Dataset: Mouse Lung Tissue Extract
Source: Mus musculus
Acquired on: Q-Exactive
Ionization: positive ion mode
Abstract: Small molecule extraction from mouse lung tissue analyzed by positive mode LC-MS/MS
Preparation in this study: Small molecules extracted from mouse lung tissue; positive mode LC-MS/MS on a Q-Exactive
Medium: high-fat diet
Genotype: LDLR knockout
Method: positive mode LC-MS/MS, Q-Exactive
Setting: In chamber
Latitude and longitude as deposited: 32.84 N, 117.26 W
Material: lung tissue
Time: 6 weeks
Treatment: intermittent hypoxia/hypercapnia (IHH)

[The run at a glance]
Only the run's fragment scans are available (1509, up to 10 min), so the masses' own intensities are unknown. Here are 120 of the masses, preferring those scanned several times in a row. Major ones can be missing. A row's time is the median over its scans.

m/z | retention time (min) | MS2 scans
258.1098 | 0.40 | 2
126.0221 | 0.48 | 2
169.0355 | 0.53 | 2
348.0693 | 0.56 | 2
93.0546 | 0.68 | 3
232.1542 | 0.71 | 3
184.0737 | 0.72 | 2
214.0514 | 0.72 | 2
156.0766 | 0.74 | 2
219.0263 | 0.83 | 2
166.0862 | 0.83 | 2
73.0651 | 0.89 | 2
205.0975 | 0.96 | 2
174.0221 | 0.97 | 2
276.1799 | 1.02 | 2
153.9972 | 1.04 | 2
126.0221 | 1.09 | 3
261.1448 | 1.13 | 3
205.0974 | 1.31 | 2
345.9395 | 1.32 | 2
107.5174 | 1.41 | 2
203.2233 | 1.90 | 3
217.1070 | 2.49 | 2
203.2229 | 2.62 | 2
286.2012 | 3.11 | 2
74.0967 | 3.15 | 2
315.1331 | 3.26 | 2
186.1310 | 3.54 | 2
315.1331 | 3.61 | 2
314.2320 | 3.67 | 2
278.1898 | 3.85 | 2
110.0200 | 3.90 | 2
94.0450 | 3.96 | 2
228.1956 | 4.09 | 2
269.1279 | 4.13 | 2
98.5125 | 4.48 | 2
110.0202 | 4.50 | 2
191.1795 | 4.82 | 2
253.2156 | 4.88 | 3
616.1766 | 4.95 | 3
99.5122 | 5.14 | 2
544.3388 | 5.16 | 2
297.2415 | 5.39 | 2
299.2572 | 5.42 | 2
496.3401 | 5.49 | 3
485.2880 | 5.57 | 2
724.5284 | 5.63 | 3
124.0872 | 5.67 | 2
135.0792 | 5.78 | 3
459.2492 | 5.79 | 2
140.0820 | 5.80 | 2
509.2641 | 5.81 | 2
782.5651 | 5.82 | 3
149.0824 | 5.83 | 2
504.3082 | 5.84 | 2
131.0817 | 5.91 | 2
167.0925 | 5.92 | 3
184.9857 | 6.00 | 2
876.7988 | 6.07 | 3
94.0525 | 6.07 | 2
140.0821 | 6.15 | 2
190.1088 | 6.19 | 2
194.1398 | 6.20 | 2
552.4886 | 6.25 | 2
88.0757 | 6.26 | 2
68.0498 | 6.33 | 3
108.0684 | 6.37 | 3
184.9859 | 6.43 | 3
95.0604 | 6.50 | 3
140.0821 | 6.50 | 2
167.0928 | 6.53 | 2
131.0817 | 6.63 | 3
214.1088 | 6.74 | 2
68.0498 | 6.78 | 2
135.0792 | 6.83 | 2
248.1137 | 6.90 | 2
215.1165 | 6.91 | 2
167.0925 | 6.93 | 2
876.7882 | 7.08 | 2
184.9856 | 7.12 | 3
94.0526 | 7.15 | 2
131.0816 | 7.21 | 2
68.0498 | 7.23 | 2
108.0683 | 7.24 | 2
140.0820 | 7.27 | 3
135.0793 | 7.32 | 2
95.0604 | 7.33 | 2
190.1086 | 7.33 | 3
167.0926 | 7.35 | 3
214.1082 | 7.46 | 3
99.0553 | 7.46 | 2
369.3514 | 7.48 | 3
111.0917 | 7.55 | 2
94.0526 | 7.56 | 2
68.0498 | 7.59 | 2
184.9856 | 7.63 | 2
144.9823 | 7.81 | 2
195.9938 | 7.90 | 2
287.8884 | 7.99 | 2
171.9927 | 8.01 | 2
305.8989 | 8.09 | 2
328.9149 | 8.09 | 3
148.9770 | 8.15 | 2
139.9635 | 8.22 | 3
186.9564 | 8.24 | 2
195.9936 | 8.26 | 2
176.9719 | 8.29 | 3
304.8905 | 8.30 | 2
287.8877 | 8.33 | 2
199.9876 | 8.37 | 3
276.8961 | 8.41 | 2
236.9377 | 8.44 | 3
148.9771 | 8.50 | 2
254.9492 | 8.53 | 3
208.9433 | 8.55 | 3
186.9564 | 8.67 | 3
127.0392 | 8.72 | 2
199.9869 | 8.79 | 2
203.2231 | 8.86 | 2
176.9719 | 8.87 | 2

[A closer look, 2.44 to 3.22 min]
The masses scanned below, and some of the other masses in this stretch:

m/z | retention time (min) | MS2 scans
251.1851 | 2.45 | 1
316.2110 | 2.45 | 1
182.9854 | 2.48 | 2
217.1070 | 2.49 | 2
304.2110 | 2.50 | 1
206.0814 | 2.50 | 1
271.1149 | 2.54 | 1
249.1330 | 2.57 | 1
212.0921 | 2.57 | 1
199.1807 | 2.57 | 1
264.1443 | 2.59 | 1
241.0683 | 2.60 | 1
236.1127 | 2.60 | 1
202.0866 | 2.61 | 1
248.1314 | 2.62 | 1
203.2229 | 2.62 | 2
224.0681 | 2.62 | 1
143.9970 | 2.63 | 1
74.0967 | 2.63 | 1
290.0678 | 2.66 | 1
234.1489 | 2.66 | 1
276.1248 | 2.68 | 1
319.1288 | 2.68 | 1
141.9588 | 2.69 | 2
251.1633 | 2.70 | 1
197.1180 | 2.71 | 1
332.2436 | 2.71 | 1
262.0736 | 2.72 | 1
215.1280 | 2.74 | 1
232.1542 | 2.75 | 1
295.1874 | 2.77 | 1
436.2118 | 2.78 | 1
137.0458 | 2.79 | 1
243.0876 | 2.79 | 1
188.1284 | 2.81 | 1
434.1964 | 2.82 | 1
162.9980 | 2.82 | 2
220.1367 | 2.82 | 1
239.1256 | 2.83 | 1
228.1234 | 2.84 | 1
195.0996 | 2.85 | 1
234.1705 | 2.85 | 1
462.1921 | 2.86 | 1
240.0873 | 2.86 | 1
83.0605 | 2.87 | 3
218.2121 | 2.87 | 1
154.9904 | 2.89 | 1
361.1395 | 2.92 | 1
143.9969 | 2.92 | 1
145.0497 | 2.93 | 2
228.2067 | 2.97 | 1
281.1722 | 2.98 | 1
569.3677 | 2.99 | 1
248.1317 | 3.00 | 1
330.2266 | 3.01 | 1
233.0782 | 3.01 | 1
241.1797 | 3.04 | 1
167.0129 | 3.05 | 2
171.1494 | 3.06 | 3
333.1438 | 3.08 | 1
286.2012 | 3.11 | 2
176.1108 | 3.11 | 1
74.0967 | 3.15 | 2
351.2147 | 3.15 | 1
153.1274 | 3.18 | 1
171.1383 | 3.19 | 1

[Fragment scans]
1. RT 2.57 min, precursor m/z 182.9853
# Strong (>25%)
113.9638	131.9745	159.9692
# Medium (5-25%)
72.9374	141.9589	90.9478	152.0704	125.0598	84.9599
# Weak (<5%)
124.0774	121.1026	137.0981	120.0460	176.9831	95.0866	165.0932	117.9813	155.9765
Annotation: Reads as inorganic or metal-containing ion.

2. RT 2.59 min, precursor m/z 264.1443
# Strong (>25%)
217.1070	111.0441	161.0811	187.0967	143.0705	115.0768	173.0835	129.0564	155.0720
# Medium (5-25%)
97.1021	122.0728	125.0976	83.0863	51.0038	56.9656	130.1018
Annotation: Tentative composition C11H22NO6+.
Peak formulas, by exact mass:
  83.0863 C6H11+ (C5H11NO6 lost)
  97.1021 C7H13+ (C4H9NO6 lost)
  111.0441 C6H7O2+
  143.0705 C7H11O3+ (C4H11NO3 lost)
  161.0811 C7H13O4+ (C4H9NO2 lost)
  173.0835 C11H11NO+•
  187.0967 C9H15O4+ (C2H7NO2 lost)
  217.1070 C10H17O5+ (CH5NO lost)

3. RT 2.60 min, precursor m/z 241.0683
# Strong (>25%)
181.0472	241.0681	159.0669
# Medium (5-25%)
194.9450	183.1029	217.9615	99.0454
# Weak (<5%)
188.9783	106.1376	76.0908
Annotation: [M+Na]+ of C9H14O6, probably triacetin, CC(=O)OCC(COC(C)=O)OC(C)=O. Class: Glycerolipids. A better scan would help confirm this.
Structure candidates for C9H14O6 [M+Na]+, most likely first:
  triacetin, CC(=O)OCC(COC(C)=O)OC(C)=O (0.84)
  not listed (0.16)
Peak formulas, by exact mass:
  181.0472 C7H10NaO4+ (C2H4O2 lost)
  241.0681 C9H14NaO6+ precursor

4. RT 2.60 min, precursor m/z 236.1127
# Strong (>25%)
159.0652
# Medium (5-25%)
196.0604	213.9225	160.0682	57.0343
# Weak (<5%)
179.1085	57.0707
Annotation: Comes out with scan 3, and the two masses fit one molecule, C9H14O6, as [M+Na]+ there and [M+NH4]+ here. [M+NH4]+ of C9H14O6, probably triacetin, CC(=O)OCC(COC(C)=O)OC(C)=O.
Structure candidates for C9H14O6 [M+NH4]+, most likely first:
  triacetin, CC(=O)OCC(COC(C)=O)OC(C)=O (0.74)
  1,1-diacetyloxypropan-2-yl acetate, CC(=O)OC(C)C(OC(C)=O)OC(C)=O (0.09)
  2,2-diacetyloxypropyl acetate, CC(=O)OCC(C)(OC(C)=O)OC(C)=O (0.04)
  not listed (0.13)
Peak formulas, by exact mass:
  57.0343 C3H5O+ (C6H13NO5 lost)
  159.0652 C7H11O4+ (C2H7NO2 lost)

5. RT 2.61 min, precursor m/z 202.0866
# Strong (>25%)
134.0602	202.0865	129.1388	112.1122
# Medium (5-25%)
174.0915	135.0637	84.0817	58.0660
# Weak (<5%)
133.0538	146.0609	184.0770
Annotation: Composition C12H12NO2+; not identified further.

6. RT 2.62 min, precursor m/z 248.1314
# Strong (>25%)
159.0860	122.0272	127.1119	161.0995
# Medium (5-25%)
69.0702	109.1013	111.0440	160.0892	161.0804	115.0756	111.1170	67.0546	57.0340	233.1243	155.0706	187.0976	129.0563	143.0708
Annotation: C11H22NO3S+; most likely C11H21NO3S as [M+H]+. No structure assigned. Class: Carboxylic acids and derivatives.
Structure candidates for C11H21NO3S [M+H]+, most likely first:
  CCCCCC(=O)CCSCC(N)C(=O)O (in silico) (0.16)
  not listed (0.84)
Peak formulas, by exact mass:
  57.0340 C3H5O+ (C8H17NO2S lost)
  67.0546 C5H7+ (C6H15NO3S lost)
  69.0702 C5H9+ (C6H13NO3S lost)
  109.1013 C8H13+ (C3H9NO3S lost)
  111.0440 C6H7O2+
  111.1170 C8H15+ (C3H7NO3S lost)
  115.0756 C6H11O2+ (C5H11NOS lost)
  122.0272 C3H8NO2S+ (C8H14O lost)
  127.1119 C8H15O+ (C3H7NO2S lost)
  143.0708 C7H11O3+ (C4H11NS lost)
  155.0706 C8H11O3+
  161.0995 C8H17OS+ (C3H5NO2 lost)

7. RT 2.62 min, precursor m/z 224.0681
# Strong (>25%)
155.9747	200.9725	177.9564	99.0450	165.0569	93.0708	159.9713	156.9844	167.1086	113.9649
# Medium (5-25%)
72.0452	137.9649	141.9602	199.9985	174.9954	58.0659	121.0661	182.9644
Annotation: Composition C12H11NNaO2+; not identified further. This ion alone may not settle the call. Much of the strong signal is not assigned to this ion.

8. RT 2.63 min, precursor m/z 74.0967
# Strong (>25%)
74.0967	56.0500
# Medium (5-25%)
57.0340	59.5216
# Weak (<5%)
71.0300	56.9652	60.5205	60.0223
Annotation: Tentative composition C4H12N+. A better scan would help confirm this.

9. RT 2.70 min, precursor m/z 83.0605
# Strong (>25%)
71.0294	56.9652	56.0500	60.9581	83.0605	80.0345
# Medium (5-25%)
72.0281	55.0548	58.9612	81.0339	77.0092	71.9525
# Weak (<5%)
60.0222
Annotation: Tentative composition C4H7N2+. This spectrum alone may not be enough to confirm it. Much of the strong signal is not assigned to this ion.

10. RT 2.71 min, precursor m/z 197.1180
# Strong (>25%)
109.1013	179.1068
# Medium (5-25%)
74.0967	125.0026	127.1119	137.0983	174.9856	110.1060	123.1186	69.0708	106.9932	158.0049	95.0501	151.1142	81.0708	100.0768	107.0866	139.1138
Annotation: Tentative composition C11H17O3+.
Peak formulas, by exact mass:
  69.0708 C5H9+ (C6H8O3 lost)
  81.0708 C6H9+ (C5H8O3 lost)
  95.0501 C6H7O+ (C5H10O2 lost)
  107.0866 C8H11+ (C3H6O3 lost)
  109.1013 C8H13+ (C3H4O3 lost)
  127.1119 C8H15O+ (C3H2O2 lost)
  179.1068 C11H15O2+ (H2O lost)

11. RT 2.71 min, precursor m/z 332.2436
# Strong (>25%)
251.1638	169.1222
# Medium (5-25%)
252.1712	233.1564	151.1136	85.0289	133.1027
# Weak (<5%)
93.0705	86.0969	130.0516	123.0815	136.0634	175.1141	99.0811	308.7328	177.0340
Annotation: C17H34NO5+; most likely C17H30O5 as [M+NH4]+. No structure assigned.
Structure candidates for C17H30O5 [M+NH4]+, most likely first:
  CCOC(=O)C=C(C)CCC(O)C1(C)CCC(C(C)(C)O)O1 (0.10)
  not listed (0.90)
Peak formulas, by exact mass:
  85.0289 C4H5O2+
  93.0705 C7H9+
  169.1222 C10H17O2+ (C7H17NO3 lost)
  251.1638 C15H23O3+
  252.1712 C15H24O3+•

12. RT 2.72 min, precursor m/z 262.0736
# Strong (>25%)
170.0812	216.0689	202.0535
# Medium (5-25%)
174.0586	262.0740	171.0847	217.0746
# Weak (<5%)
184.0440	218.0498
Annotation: Tentative composition C10H16NO5S+.
Peak formulas, by exact mass:
  170.0812 C8H12NO3+ (C2H4O2S lost)
  174.0586 C7H12NO2S+ (C3H4O3 lost)
  202.0535 C8H12NO3S+ (C2H4O2 lost)
  216.0689 C9H14NO3S+ (CH2O2 lost)
  262.0740 C10H16NO5S+ precursor

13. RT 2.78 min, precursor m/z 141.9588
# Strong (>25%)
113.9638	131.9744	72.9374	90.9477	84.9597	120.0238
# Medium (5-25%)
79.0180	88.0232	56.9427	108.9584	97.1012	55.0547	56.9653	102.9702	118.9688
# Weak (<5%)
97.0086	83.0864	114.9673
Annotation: Reads as inorganic or metal-containing ion.

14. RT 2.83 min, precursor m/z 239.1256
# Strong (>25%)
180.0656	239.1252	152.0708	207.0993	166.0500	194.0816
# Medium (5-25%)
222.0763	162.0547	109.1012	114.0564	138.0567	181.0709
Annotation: Composition C11H20NaO4+; not identified further. A better scan would help confirm this. Much of the strong signal is not assigned to this ion.

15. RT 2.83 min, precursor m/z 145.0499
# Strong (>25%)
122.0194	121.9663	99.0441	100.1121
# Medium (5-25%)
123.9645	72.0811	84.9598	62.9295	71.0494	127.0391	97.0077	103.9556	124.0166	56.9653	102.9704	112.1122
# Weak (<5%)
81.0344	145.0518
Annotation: Composition C6H9O4+; not identified further. Much of the strong signal is not assigned to this ion.

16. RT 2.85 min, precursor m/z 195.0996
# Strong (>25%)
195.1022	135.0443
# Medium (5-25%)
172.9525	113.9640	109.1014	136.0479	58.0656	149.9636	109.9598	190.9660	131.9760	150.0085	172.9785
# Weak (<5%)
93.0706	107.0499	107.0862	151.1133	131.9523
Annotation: C11H15O3+; most likely C11H14O3 as [M+H]+. No structure assigned.

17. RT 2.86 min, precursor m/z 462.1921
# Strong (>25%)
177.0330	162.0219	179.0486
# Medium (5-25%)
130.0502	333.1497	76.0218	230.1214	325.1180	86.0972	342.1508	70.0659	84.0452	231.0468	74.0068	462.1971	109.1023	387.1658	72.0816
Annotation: C19H32N3O8S+; most likely C19H31N3O8S as [M+H]+. No structure assigned. Class: Carboxylic acids and derivatives.
Peak formulas, by exact mass:
  70.0659 C4H8N+
  72.0816 C4H10N+
  74.0068 C2H4NS+
  76.0218 C2H6NS+
  84.0452 C4H6NO+
  86.0972 C5H12N+
  109.1023 C8H13+
  130.0502 C5H8NO3+
  162.0219 C5H8NO3S+
  230.1214 C11H20NO2S+
  231.0468 C13H11O2S+
  325.1180 C18H17N2O4+
  333.1497 C14H25N2O5S+ (C5H7NO3 lost)

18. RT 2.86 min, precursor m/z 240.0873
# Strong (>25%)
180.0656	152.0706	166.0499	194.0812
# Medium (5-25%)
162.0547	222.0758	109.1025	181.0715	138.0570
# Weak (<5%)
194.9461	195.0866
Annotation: Composition C11H14NO5+; not identified further.
Peak formulas, by exact mass:
  152.0706 C8H10NO2+ (C3H4O3 lost)
  162.0547 C9H8NO2+ (C2H6O3 lost)
  166.0499 C8H8NO3+ (C3H6O2 lost)
  180.0656 C9H10NO3+ (C2H4O2 lost)
  194.0812 C10H12NO3+ (CH2O2 lost)
  222.0758 C11H12NO4+ (H2O lost)

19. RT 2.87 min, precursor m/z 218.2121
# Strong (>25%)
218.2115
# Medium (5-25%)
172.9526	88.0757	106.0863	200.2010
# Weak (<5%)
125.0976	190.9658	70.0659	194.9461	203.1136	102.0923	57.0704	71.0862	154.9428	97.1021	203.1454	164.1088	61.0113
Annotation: Composition C12H28NO2+; not identified further.
Peak formulas, by exact mass:
  57.0704 C4H9+ (C8H19NO2 lost)
  71.0862 C5H11+ (C7H17NO2 lost)
  97.1021 C7H13+
  200.2010 C12H26NO+ (H2O lost)
  218.2115 C12H28NO2+ precursor

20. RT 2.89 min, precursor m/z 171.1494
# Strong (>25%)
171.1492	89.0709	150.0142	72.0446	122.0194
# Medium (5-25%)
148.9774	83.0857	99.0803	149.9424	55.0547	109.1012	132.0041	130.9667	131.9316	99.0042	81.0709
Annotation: [M+H]+ of C9H18N2O; best candidate, uncertain: 3-Cyclohexyl-1,1-dimethylurea, CN(C)C(=O)NC1CCCCC1.
Structure candidates for C9H18N2O [M+H]+, most likely first:
  3-Cyclohexyl-1,1-dimethylurea, CN(C)C(=O)NC1CCCCC1 (0.61)
  not listed (0.39)
Peak formulas, by exact mass:
  55.0547 C4H7+ (C5H12N2O lost)
  72.0446 C3H6NO+ (C6H13N lost)
  81.0709 C6H9+ (C3H10N2O lost)
  83.0857 C6H11+ (C3H8N2O lost)
  89.0709 C3H9N2O+ (C6H10 lost)
  99.0803 C6H11O+ (C3H8N2 lost)
  109.1012 C8H13+ (CH6N2O lost)
  171.1492 C9H19N2O+ precursor

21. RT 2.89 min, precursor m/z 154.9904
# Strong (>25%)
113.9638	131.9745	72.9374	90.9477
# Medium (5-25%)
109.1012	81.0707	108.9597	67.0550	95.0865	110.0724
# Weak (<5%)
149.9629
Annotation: Reads as inorganic or metal-containing ion.

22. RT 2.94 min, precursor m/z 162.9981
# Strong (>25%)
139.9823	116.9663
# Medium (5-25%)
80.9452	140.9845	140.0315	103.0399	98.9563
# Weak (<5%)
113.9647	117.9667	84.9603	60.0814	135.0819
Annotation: Reads as inorganic or metal-containing ion.

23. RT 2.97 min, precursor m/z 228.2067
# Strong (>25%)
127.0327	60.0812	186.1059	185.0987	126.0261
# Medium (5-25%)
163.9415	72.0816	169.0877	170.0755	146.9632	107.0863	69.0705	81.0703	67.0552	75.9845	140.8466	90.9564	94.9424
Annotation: Small ions: 81.0703 C6H9+, 72.0816 C4H10N+, 69.0705 C5H9+, 67.0552 C5H7+, 60.0812 C3H10N+. No confident formula. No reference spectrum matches.

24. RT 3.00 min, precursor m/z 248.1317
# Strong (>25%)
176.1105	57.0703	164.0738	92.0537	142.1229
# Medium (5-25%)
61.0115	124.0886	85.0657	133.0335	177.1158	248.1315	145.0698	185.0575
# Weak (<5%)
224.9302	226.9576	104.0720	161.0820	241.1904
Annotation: Ranked ion formulas (unconfirmed): C11H22NO3S+ 0.79. If right, neutral C11H21NO3S, [M+H]+. Under C11H22NO3S+: assigned ions: 176.1105 C8H18NOS+, 164.0738 C6H14NO2S+, 142.1229 C8H16NO+, 92.0537 C3H10NS+, 85.0657 C5H9O+, 61.0115 C2H5S+, 57.0703 C4H9+. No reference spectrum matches.

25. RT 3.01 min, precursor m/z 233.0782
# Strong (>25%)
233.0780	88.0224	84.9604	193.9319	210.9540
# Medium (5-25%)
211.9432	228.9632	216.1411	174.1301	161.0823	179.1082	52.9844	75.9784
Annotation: Composition C11H14NaO4+; not identified further. This ion alone may not settle the call. Much of the strong signal is not assigned to this ion.

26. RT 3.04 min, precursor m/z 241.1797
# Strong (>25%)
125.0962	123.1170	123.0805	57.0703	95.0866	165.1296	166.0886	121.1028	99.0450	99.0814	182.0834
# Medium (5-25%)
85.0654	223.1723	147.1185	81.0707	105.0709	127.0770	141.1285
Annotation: C14H25O3+; most likely C14H24O3 as [M+H]+. No structure assigned.
Peak formulas, by exact mass:
  57.0703 C4H9+ (C10H16O3 lost)
  81.0707 C6H9+ (C8H16O3 lost)
  85.0654 C5H9O+ (C9H16O2 lost)
  95.0866 C7H11+ (C7H14O3 lost)
  99.0450 C5H7O2+ (C9H18O lost)
  99.0814 C6H11O+ (C8H14O2 lost)
  105.0709 C8H9+
  123.0805 C8H11O+ (C6H14O2 lost)
  123.1170 C9H15+ (C5H10O3 lost)
  125.0962 C8H13O+ (C6H12O2 lost)
  141.1285 C9H17O+ (C5H8O2 lost)

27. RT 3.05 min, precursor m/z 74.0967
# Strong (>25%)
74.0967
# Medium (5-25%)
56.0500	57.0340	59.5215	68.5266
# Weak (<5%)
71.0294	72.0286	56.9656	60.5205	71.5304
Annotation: Tentative composition C4H12N+. A better scan would help confirm this.

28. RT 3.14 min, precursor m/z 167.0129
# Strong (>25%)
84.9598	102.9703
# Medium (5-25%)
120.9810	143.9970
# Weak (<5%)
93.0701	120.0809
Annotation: Reads as inorganic or metal-containing ion.

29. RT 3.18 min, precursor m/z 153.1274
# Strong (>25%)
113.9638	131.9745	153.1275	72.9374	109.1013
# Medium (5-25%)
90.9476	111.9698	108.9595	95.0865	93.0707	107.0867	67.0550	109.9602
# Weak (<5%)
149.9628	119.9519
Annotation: Composition C10H17O+; not identified further. Much of the strong signal is not assigned to this ion.

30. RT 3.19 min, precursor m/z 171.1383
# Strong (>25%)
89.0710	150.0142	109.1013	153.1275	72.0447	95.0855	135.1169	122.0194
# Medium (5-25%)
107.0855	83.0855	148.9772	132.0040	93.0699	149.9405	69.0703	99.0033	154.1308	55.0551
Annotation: Composition C10H19O2+; not identified further.

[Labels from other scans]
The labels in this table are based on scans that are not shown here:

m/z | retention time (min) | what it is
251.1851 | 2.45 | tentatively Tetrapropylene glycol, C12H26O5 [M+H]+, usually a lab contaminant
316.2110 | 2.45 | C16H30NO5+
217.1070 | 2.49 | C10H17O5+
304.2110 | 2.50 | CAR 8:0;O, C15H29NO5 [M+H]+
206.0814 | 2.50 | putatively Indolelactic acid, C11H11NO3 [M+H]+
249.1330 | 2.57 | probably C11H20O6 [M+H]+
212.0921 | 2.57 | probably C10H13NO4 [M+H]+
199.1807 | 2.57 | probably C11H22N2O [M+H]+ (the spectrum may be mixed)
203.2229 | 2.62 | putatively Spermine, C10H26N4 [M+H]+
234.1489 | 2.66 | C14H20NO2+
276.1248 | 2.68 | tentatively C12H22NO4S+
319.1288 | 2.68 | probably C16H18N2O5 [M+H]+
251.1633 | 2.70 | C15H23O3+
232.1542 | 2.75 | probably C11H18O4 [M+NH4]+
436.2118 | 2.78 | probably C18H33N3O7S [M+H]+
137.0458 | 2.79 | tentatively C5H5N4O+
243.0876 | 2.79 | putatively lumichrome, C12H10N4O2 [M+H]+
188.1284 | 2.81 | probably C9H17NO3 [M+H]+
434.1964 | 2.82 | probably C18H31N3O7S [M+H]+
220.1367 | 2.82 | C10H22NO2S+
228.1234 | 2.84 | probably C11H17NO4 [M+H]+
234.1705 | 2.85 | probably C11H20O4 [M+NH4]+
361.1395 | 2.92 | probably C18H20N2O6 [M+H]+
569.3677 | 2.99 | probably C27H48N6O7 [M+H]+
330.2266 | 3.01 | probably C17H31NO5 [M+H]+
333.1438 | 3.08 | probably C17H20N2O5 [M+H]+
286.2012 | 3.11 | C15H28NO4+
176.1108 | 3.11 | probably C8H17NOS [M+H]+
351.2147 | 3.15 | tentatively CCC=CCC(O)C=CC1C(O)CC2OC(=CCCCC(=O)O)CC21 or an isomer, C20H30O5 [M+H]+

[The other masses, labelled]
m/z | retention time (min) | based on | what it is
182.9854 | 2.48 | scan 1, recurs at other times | probably an inorganic or metal-containing ion (perhaps background, or a peak's tail)
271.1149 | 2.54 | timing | probably [M+Na]+ of the molecule that gives 249.1330 (C11H20O6)
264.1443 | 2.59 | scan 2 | tentatively C11H22NO6+
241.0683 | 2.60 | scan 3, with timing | probably [M+Na]+ of the molecule that gives 236.1127 (likely triacetin)
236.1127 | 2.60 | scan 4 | likely triacetin, C9H14O6 [M+NH4]+
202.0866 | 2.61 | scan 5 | probably C12H12NO2+
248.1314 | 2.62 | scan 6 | probably C11H21NO3S [M+H]+
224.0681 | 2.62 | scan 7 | probably C12H11NNaO2+ (the spectrum may be mixed)
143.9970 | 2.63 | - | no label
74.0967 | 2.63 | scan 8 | tentatively C4H12N+
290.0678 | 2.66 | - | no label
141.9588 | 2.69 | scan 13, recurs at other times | probably an inorganic or metal-containing ion (perhaps background, or a peak's tail)
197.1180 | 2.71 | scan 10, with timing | probably [M+H-H2O]+ of the molecule that gives 232.1542 (C11H18O4)
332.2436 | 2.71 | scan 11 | probably C17H30O5 [M+NH4]+
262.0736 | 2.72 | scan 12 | tentatively C10H16NO5S+
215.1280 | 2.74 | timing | probably [M+H]+ of the molecule that gives 232.1542 (C11H18O4)
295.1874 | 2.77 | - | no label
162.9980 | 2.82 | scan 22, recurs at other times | probably an inorganic or metal-containing ion (perhaps background, or a peak's tail)
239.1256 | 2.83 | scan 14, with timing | probably [M+Na]+ of the molecule that gives 234.1705 (C11H20O4)
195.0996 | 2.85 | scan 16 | probably C11H14O3 [M+H]+
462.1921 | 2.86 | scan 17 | probably C19H31N3O8S [M+H]+
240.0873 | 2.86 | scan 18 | C11H14NO5+
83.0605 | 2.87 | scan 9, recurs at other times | tentatively C4H7N2+ (the spectrum may be mixed) (perhaps background, or a peak's tail)
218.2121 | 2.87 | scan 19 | C12H28NO2+
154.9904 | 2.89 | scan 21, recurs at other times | probably an inorganic or metal-containing ion (perhaps background, or a peak's tail)
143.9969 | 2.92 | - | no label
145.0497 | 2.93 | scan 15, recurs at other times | probably C6H9O4+ (the spectrum may be mixed) (perhaps background, or a peak's tail)
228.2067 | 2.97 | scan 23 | no label
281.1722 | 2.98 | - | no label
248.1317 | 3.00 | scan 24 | no label
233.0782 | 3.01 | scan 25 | probably C11H14NaO4+ (the spectrum may be mixed)
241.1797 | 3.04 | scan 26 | probably C14H24O3 [M+H]+
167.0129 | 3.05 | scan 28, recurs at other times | probably an inorganic or metal-containing ion (perhaps background, or a peak's tail)
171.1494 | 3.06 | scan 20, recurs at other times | tentatively 3-Cyclohexyl-1,1-dimethylurea, C9H18N2O [M+H]+ (perhaps background, or a peak's tail)
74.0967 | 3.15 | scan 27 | tentatively C4H12N+
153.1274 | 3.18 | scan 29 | probably C10H17O+ (the spectrum may be mixed)
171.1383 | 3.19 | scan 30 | probably C10H19O2+

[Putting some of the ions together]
- At 2.57 min, 2 masses probably come from one molecule, C11H20O6: 249.1330 [M+H]+ and 271.1149 [M+Na]+.
- At 2.60 min, 2 masses probably come from one molecule, likely triacetin (C9H14O6): 236.1127 [M+NH4]+ and 241.0683 [M+Na]+.
- At 2.75 min, 3 masses probably come from one molecule, C11H18O4: 232.1542 [M+NH4]+, 215.1280 [M+H]+ and 197.1180 [M+H-H2O]+.
- At 2.85 min, 2 masses probably come from one molecule, C11H20O4: 234.1705 [M+NH4]+ and 239.1256 [M+Na]+.